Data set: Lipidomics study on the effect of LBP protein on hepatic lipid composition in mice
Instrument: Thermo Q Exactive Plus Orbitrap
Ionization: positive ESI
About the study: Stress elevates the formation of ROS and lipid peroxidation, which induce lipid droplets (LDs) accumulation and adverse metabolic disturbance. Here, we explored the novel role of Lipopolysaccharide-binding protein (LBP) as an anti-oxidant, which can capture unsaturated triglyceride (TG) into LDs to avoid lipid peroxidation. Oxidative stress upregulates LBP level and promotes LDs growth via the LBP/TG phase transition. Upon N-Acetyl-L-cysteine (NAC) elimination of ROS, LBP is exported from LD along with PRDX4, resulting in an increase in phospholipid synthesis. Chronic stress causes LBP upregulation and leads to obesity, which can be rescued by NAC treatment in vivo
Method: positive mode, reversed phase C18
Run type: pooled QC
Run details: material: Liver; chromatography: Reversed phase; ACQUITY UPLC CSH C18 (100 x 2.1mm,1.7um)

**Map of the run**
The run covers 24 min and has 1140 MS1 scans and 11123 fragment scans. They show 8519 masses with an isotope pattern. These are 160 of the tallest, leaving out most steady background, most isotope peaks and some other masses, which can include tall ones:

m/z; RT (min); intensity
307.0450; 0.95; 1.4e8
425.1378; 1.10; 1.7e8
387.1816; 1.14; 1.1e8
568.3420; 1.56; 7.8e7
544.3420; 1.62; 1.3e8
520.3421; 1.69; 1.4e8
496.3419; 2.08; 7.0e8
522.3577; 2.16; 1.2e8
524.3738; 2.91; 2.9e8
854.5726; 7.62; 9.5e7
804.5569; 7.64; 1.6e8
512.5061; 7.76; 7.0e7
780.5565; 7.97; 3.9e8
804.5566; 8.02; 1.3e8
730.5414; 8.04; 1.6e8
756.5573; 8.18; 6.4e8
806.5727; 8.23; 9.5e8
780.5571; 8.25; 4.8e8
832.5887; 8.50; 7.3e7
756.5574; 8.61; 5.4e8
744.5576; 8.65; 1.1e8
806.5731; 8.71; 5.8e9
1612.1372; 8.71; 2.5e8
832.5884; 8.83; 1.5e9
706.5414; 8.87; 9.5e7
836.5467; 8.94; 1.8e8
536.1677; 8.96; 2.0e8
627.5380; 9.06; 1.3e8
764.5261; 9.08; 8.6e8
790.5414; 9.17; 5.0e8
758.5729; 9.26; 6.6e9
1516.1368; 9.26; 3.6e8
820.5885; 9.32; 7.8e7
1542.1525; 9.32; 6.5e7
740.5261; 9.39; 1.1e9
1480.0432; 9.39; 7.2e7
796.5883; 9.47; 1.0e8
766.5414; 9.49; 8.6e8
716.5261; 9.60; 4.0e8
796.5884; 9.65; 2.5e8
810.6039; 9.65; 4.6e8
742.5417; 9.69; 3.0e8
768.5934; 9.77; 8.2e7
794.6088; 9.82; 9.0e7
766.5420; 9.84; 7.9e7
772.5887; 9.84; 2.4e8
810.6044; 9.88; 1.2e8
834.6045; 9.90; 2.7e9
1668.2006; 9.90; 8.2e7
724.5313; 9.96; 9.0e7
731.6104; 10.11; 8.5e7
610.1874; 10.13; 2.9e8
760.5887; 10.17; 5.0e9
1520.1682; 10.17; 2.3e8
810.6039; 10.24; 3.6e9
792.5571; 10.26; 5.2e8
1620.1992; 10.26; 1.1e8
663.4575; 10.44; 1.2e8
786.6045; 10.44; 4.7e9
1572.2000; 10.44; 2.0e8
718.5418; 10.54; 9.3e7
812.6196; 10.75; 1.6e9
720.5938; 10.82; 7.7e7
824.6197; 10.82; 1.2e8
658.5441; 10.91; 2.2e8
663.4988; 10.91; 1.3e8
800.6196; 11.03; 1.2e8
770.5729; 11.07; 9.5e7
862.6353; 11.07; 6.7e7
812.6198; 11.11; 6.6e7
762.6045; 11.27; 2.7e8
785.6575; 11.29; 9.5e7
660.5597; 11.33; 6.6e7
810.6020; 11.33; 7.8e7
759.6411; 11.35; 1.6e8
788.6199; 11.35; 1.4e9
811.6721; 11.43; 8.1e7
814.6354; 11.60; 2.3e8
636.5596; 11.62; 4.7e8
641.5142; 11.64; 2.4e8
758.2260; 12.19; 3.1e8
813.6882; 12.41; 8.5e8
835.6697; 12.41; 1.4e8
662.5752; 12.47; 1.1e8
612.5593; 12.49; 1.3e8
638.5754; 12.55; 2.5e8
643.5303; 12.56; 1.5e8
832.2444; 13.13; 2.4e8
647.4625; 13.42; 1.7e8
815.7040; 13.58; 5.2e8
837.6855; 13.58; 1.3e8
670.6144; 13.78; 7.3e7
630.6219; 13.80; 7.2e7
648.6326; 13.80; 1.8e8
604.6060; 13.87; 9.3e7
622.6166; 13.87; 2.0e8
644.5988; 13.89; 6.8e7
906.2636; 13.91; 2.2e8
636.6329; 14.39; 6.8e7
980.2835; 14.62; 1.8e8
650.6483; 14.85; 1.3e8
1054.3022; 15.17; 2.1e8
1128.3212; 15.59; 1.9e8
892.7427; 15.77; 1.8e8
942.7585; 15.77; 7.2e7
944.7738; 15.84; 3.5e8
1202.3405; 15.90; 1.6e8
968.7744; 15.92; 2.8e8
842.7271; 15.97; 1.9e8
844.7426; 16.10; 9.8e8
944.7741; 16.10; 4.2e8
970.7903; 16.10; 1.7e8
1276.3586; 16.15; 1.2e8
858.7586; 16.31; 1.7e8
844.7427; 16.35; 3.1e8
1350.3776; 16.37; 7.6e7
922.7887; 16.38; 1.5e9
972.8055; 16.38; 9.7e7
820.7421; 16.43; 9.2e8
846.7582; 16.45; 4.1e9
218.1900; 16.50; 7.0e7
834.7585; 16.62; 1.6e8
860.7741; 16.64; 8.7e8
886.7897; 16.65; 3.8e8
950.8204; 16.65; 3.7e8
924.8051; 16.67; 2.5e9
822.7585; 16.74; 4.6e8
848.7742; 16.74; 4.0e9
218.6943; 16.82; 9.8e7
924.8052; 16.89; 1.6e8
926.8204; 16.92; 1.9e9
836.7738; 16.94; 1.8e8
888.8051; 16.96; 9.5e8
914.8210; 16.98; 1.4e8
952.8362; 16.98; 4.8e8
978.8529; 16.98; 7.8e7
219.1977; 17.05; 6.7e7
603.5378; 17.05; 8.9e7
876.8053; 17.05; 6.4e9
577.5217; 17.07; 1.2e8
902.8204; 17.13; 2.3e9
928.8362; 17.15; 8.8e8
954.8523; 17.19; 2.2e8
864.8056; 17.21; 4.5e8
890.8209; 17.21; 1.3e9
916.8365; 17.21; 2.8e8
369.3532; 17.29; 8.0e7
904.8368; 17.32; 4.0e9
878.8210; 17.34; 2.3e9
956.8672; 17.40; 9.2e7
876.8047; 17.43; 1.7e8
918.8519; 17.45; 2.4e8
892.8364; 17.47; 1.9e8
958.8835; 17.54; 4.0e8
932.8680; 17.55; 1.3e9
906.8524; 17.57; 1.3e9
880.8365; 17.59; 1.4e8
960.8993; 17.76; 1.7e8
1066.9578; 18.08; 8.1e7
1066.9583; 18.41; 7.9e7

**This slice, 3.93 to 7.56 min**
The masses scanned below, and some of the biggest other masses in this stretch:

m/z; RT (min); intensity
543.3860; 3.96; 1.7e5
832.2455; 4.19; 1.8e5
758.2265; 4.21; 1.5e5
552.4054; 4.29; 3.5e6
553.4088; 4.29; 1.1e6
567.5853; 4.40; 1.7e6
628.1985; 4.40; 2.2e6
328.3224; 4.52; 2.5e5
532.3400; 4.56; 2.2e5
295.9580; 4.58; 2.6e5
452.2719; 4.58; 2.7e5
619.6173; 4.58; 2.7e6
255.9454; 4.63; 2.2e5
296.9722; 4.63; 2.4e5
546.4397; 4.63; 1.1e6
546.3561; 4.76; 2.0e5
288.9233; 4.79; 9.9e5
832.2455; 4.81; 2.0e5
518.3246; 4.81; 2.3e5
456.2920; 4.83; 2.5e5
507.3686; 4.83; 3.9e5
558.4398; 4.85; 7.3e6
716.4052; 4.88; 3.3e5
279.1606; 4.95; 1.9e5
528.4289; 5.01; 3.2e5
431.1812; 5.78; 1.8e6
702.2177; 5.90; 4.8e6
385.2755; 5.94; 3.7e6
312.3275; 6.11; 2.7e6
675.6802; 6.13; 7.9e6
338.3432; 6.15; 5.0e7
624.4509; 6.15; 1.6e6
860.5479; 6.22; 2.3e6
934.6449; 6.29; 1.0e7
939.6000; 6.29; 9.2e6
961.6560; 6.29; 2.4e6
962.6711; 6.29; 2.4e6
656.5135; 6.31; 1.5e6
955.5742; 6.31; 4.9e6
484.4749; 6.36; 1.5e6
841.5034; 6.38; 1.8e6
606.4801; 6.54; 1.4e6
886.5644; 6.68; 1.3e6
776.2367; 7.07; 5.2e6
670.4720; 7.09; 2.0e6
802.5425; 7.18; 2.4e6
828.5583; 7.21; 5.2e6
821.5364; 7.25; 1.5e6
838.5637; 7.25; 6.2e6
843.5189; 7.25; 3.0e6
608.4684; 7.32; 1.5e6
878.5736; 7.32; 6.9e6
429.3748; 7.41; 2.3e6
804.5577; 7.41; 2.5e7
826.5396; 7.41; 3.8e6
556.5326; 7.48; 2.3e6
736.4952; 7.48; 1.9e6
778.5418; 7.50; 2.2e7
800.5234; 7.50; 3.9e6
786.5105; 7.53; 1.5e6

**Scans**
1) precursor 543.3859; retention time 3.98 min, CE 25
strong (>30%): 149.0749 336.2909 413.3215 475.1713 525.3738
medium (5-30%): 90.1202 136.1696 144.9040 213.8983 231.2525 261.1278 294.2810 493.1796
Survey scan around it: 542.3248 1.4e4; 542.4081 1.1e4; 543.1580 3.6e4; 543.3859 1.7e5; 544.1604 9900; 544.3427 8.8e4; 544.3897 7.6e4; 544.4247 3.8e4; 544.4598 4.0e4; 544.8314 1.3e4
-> Best ion formula, uncertain: C29H55N2O5S+. The call may need more than this one scan.

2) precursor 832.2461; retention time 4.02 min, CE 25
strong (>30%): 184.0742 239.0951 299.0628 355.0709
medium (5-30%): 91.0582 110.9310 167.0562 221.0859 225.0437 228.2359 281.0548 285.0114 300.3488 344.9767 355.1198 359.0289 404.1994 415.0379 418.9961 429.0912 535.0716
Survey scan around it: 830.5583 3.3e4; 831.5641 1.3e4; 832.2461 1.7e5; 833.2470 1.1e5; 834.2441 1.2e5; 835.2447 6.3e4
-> Likely siloxane background ion. Estimated probability 0.95.

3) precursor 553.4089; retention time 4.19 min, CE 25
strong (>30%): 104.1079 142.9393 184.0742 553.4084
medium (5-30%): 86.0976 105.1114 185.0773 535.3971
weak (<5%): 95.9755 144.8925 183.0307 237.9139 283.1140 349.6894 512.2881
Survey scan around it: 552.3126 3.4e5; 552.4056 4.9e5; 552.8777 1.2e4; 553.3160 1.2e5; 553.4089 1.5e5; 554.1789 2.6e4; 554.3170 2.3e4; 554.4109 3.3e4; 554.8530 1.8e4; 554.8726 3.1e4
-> Probably PC O-20:0, C28H58NO7P, as [M+H]+. The selected precursor is its M+1 isotope peak. Estimated probability 0.78.

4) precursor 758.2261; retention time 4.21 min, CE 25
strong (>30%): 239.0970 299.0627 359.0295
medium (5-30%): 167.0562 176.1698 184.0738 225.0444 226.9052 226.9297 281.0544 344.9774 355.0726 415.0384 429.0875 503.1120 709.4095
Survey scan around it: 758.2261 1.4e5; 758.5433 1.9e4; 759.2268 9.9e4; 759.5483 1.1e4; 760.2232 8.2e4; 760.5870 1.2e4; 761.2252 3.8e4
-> Likely siloxane background ion. Estimated probability 0.95.

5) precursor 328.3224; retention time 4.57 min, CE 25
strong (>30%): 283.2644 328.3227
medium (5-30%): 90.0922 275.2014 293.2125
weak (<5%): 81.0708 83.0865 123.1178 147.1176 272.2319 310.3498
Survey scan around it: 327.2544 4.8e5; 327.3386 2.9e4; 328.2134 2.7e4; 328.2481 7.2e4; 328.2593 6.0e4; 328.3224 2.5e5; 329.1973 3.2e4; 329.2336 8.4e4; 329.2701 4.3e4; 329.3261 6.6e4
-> Composition C20H42NO2+; not identified further. Estimated probability 0.99.
Chance of each structure for C20H41NO2 [M+H]+: 2-(dimethylamino)ethyl hexadecanoate, CCCCCCCCCCCCCCCC(=O)OCCN(C)C, p=0.25 | 1-(dimethylamino)ethyl hexadecanoate, CCCCCCCCCCCCCCCC(=O)OC(C)N(C)C, p=0.07 | N-ethyl-N-(2-hydroxyethyl)hexadecanamide, CCCCCCCCCCCCCCCC(=O)N(CC)CCO, p=0.06 | something else, p=0.62
Peaks: m/z 81.0708 C6H9+ | m/z 83.0865 C6H11+ | m/z 90.0922 C4H12NO+ | m/z 123.1178 C9H15+ | m/z 147.1176 C11H15+ | m/z 283.2644 C18H35O2+ | m/z 328.3227 precursor

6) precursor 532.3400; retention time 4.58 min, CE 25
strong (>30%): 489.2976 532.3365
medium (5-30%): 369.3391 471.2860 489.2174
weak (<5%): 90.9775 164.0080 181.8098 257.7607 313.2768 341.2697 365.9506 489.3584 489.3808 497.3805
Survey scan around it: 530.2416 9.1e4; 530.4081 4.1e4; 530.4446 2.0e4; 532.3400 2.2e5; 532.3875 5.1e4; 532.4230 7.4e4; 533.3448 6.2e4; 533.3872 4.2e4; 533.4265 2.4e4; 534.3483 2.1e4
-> A weak lead: PE O-20:0, C25H52NO7P, [M+Na]+. This ion alone may not settle the call. Estimated probability 0.69.
Peaks: m/z 369.3391 C23H45O3+ | m/z 489.2976 C23H47NaO7P+ | m/z 532.3365 precursor

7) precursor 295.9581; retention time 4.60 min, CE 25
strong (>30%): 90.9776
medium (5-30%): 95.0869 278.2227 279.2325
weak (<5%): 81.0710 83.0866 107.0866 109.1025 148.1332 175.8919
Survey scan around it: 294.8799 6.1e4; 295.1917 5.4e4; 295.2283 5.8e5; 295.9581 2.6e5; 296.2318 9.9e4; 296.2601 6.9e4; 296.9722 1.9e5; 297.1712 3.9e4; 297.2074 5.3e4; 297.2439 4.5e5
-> Likely inorganic or metal-containing ion. Estimated probability 0.80.

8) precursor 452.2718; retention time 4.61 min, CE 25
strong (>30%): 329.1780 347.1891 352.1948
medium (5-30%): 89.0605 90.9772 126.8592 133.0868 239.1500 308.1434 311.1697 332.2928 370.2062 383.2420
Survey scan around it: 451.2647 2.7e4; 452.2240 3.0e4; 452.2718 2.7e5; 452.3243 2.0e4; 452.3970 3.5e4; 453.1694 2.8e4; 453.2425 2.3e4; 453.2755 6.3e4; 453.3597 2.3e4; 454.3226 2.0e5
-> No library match. No formula scored well. Small ions: 133.0868 C6H13O3+, 89.0605 C4H9O2+. Often a marker: 89.0605 (polyethylene glycol unit); isomers are possible.

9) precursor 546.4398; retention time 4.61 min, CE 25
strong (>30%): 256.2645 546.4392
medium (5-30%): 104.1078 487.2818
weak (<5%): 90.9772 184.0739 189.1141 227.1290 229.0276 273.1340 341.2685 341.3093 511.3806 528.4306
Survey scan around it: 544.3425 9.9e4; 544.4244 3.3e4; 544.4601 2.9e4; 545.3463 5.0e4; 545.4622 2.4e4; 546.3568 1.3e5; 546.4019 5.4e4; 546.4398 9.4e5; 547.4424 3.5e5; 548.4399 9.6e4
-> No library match. No formula scored well. Small ions: 104.1078 C5H14NO+.

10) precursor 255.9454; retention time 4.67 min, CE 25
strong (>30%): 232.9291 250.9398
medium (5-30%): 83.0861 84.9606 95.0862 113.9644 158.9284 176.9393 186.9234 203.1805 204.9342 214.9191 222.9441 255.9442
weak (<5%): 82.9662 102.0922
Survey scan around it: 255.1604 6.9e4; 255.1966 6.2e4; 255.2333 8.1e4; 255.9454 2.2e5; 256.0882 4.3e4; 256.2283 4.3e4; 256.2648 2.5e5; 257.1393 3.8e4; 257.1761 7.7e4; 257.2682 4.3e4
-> Likely inorganic or metal-containing ion. Estimated probability 0.80. The spectrum may be mixed.

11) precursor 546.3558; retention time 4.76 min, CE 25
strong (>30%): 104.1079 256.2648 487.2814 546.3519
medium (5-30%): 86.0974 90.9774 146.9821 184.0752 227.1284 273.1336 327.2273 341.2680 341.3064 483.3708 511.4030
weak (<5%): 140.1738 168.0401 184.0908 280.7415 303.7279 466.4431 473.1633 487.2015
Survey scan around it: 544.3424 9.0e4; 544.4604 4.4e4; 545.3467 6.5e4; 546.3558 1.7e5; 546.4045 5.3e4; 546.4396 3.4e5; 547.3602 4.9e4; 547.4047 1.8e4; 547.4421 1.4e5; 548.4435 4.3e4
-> Composition C26H54NNaO7P+; not identified further. Estimated probability 0.98. Class: Glycerophospholipids. The spectrum may be mixed.
Peaks: m/z 86.0974 C5H12N+ | m/z 104.1079 C5H14NO+ | m/z 146.9821 C2H5NaO4P+ | m/z 256.2648 C16H34NO+ | m/z 341.2680 C18H38NaO4+ | m/z 546.3519 precursor

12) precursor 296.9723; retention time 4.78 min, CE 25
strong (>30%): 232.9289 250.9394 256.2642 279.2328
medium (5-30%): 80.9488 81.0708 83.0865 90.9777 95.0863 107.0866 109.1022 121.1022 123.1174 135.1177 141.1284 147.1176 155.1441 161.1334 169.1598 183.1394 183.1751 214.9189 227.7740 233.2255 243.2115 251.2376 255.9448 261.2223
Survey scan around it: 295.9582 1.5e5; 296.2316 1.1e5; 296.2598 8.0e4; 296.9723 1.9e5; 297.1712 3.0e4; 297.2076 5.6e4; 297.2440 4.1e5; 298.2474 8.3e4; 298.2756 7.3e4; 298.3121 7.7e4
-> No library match. No formula scored well. Small ions: 95.0863 C7H11+, 83.0865 C6H11+, 81.0708 C6H9+. The spectrum may be mixed.

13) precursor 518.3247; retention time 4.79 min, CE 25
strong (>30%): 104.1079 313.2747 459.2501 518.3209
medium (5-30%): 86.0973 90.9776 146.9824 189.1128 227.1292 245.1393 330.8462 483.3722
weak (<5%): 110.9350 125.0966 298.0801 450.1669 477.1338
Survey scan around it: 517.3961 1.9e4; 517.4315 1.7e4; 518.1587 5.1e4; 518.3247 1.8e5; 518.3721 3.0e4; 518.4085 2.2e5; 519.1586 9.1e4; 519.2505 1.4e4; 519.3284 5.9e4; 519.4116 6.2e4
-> Composition C24H50NNaO7P+; not identified further. The spectrum may be mixed.

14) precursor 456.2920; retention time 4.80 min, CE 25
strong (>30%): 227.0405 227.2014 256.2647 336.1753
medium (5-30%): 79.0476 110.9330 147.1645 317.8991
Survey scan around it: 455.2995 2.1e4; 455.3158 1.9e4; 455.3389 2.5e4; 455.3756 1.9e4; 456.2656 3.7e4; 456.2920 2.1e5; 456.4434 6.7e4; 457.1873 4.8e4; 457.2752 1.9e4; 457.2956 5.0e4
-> Best ion formula, uncertain: C21H45NO7P+. The selected precursor is its M+2 isotope peak.

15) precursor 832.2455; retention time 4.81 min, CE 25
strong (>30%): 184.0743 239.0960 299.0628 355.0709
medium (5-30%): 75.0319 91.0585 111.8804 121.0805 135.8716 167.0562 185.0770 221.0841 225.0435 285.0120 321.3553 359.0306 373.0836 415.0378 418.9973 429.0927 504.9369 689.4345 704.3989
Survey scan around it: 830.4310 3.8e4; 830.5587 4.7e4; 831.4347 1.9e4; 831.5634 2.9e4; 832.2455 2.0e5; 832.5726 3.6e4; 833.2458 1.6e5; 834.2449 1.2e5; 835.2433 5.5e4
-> Likely siloxane background ion. Estimated probability 0.95.

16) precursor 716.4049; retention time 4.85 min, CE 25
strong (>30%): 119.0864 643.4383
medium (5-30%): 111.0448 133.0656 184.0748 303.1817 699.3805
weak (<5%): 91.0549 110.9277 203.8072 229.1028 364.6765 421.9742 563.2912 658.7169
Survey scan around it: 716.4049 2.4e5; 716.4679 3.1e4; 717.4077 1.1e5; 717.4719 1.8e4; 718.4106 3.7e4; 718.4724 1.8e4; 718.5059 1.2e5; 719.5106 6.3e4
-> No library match. No formula scored well. Small ions: 119.0864 C9H11+, 111.0448 C6H7O2+.

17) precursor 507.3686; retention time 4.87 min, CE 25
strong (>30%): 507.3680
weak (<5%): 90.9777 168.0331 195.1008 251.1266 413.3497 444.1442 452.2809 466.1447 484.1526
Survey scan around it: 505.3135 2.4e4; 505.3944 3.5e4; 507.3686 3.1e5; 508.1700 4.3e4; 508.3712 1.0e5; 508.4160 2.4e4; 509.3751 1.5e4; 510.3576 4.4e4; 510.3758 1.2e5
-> Composition C28H52NaO6+; not identified further. This ion alone may not settle the call.

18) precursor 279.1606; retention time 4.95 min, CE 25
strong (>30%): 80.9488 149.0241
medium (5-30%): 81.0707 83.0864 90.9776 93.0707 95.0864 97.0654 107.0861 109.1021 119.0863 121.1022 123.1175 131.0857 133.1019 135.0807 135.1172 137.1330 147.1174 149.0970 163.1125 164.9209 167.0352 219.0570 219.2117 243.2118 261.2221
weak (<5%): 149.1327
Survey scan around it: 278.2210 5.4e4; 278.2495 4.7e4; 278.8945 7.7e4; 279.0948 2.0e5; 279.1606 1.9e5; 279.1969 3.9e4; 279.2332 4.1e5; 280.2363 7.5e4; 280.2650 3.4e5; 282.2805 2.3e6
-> Composition C16H23O4+; not identified further. Estimated probability 0.99. Class: Benzene and substituted derivatives.
Peaks: m/z 81.0707 C6H9+ | m/z 83.0864 C6H11+ | m/z 93.0707 C7H9+ | m/z 95.0864 C7H11+ | m/z 97.0654 C6H9O+ | m/z 107.0861 C8H11+ | m/z 109.1021 C8H13+ | m/z 119.0863 C9H11+ | m/z 121.1022 C9H13+ | m/z 123.1175 C9H15+ | m/z 131.0857 C10H11+ | m/z 133.1019 C10H13+ | m/z 135.0807 C9H11O+ | m/z 135.1172 C10H15+ | m/z 137.1330 C10H17+ | m/z 147.1174 C11H15+ | m/z 149.0241 C8H5O3+ | m/z 149.0970 C10H13O+ | m/z 163.1125 C11H15O+ | m/z 167.0352 C8H7O4+

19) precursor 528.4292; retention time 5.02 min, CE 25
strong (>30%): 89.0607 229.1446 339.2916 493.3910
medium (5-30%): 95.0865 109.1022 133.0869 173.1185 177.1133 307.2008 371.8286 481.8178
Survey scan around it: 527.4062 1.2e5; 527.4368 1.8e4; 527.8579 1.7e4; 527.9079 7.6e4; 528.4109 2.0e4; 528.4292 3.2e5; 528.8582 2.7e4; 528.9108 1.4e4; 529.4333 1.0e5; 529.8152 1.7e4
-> Composition C30H58NO6+; not identified further. Estimated probability 1.00.
Peaks: m/z 95.0865 C7H11+ | m/z 109.1022 C8H13+ | m/z 173.1185 C9H17O3+ | m/z 229.1446 C12H21O4+ | m/z 339.2916 C21H39O3+ | m/z 493.3910 C30H53O5+

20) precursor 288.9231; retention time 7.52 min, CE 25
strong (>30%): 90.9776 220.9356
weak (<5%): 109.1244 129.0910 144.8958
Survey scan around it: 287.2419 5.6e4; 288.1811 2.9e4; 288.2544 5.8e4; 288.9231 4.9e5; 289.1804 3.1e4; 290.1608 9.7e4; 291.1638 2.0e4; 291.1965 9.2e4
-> Likely inorganic or metal-containing ion. Estimated probability 0.65.

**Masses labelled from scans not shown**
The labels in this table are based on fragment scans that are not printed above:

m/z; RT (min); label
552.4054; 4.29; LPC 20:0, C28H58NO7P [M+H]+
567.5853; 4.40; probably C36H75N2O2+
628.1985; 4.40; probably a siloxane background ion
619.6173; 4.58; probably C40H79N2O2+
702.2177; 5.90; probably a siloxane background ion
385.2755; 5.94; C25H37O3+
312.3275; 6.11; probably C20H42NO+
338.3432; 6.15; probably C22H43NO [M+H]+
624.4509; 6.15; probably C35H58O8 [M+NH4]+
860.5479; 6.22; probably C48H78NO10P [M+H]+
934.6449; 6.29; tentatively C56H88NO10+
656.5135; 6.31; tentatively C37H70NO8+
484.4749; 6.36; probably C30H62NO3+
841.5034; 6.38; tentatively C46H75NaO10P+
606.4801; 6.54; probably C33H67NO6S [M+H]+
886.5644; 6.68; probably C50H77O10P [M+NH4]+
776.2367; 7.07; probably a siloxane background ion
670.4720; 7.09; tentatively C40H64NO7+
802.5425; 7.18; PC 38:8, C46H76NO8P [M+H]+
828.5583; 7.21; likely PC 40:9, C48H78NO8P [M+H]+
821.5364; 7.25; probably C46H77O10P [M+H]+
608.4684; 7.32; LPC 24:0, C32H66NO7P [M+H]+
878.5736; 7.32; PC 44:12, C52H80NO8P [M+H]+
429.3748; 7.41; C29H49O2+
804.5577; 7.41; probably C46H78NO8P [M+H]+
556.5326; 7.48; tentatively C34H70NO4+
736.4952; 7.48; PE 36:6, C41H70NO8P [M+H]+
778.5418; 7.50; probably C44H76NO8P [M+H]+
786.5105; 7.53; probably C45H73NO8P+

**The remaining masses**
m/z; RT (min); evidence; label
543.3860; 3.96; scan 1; tentatively C29H55N2O5S+
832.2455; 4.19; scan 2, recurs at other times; probably a siloxane background ion (perhaps background, or a peak's tail)
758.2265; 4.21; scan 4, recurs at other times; probably a siloxane background ion (perhaps background, or a peak's tail)
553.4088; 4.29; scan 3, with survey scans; probably an isotope peak of 552.4054
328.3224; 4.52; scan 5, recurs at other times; C20H42NO2+ (perhaps background, or a peak's tail)
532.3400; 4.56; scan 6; tentatively PE O-20:0, C25H52NO7P [M+Na]+
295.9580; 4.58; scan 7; probably an inorganic or metal-containing ion
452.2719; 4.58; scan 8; unknown
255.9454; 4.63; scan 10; probably an inorganic or metal-containing ion
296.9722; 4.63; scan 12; unknown
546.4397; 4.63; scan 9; unknown
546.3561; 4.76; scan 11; C26H54NNaO7P+ (the spectrum may be mixed)
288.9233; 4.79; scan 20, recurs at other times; probably an inorganic or metal-containing ion (perhaps background, or a peak's tail)
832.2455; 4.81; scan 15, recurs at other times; probably a siloxane background ion (perhaps background, or a peak's tail)
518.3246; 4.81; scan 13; probably C24H50NNaO7P+ (the spectrum may be mixed)
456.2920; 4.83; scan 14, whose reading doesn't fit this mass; unknown
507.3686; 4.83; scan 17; probably C28H52NaO6+
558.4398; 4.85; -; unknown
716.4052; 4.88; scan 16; unknown
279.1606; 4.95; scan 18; C16H23O4+
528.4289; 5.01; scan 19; C30H58NO6+
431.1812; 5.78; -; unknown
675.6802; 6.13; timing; probably [2M+H]+ of the molecule that gives 338.3432 (C22H43NO)
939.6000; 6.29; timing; probably [M+Na]+ of the molecule that gives 934.6449 (tentatively C56H84O10)
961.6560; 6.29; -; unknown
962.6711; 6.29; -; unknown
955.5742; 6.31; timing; probably [M+K]+ of the molecule that gives 934.6449 (tentatively C56H84O10)
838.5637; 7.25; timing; probably [M+NH4]+ of the molecule that gives 821.5364 (C46H77O10P)
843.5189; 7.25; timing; probably [M+Na]+ of the molecule that gives 821.5364 (C46H77O10P)
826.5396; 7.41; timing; probably [M+Na]+ of the molecule that gives 804.5577 (C46H78NO8P)
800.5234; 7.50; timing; probably [M+Na]+ of the molecule that gives 778.5418 (C44H76NO8P)

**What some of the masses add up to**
- At 6.15 min, 2 masses probably come from one molecule, C22H43NO: 338.3432 [M+H]+ and 675.6802 [2M+H]+.
- At 6.29 min, 3 masses probably come from one molecule, C56H84O10: 934.6449 [M+NH4]+, 939.6000 [M+Na]+ and 955.5742 [M+K]+.
- At 7.25 min, 3 masses probably come from one molecule, C46H77O10P: 821.5364 [M+H]+, 843.5189 [M+Na]+ and 838.5637 [M+NH4]+.
- At 7.41 min, 2 masses probably come from one molecule, C46H78NO8P: 804.5577 [M+H]+ and 826.5396 [M+Na]+.
- At 7.50 min, 2 masses probably come from one molecule, C44H76NO8P: 778.5418 [M+H]+ and 800.5234 [M+Na]+.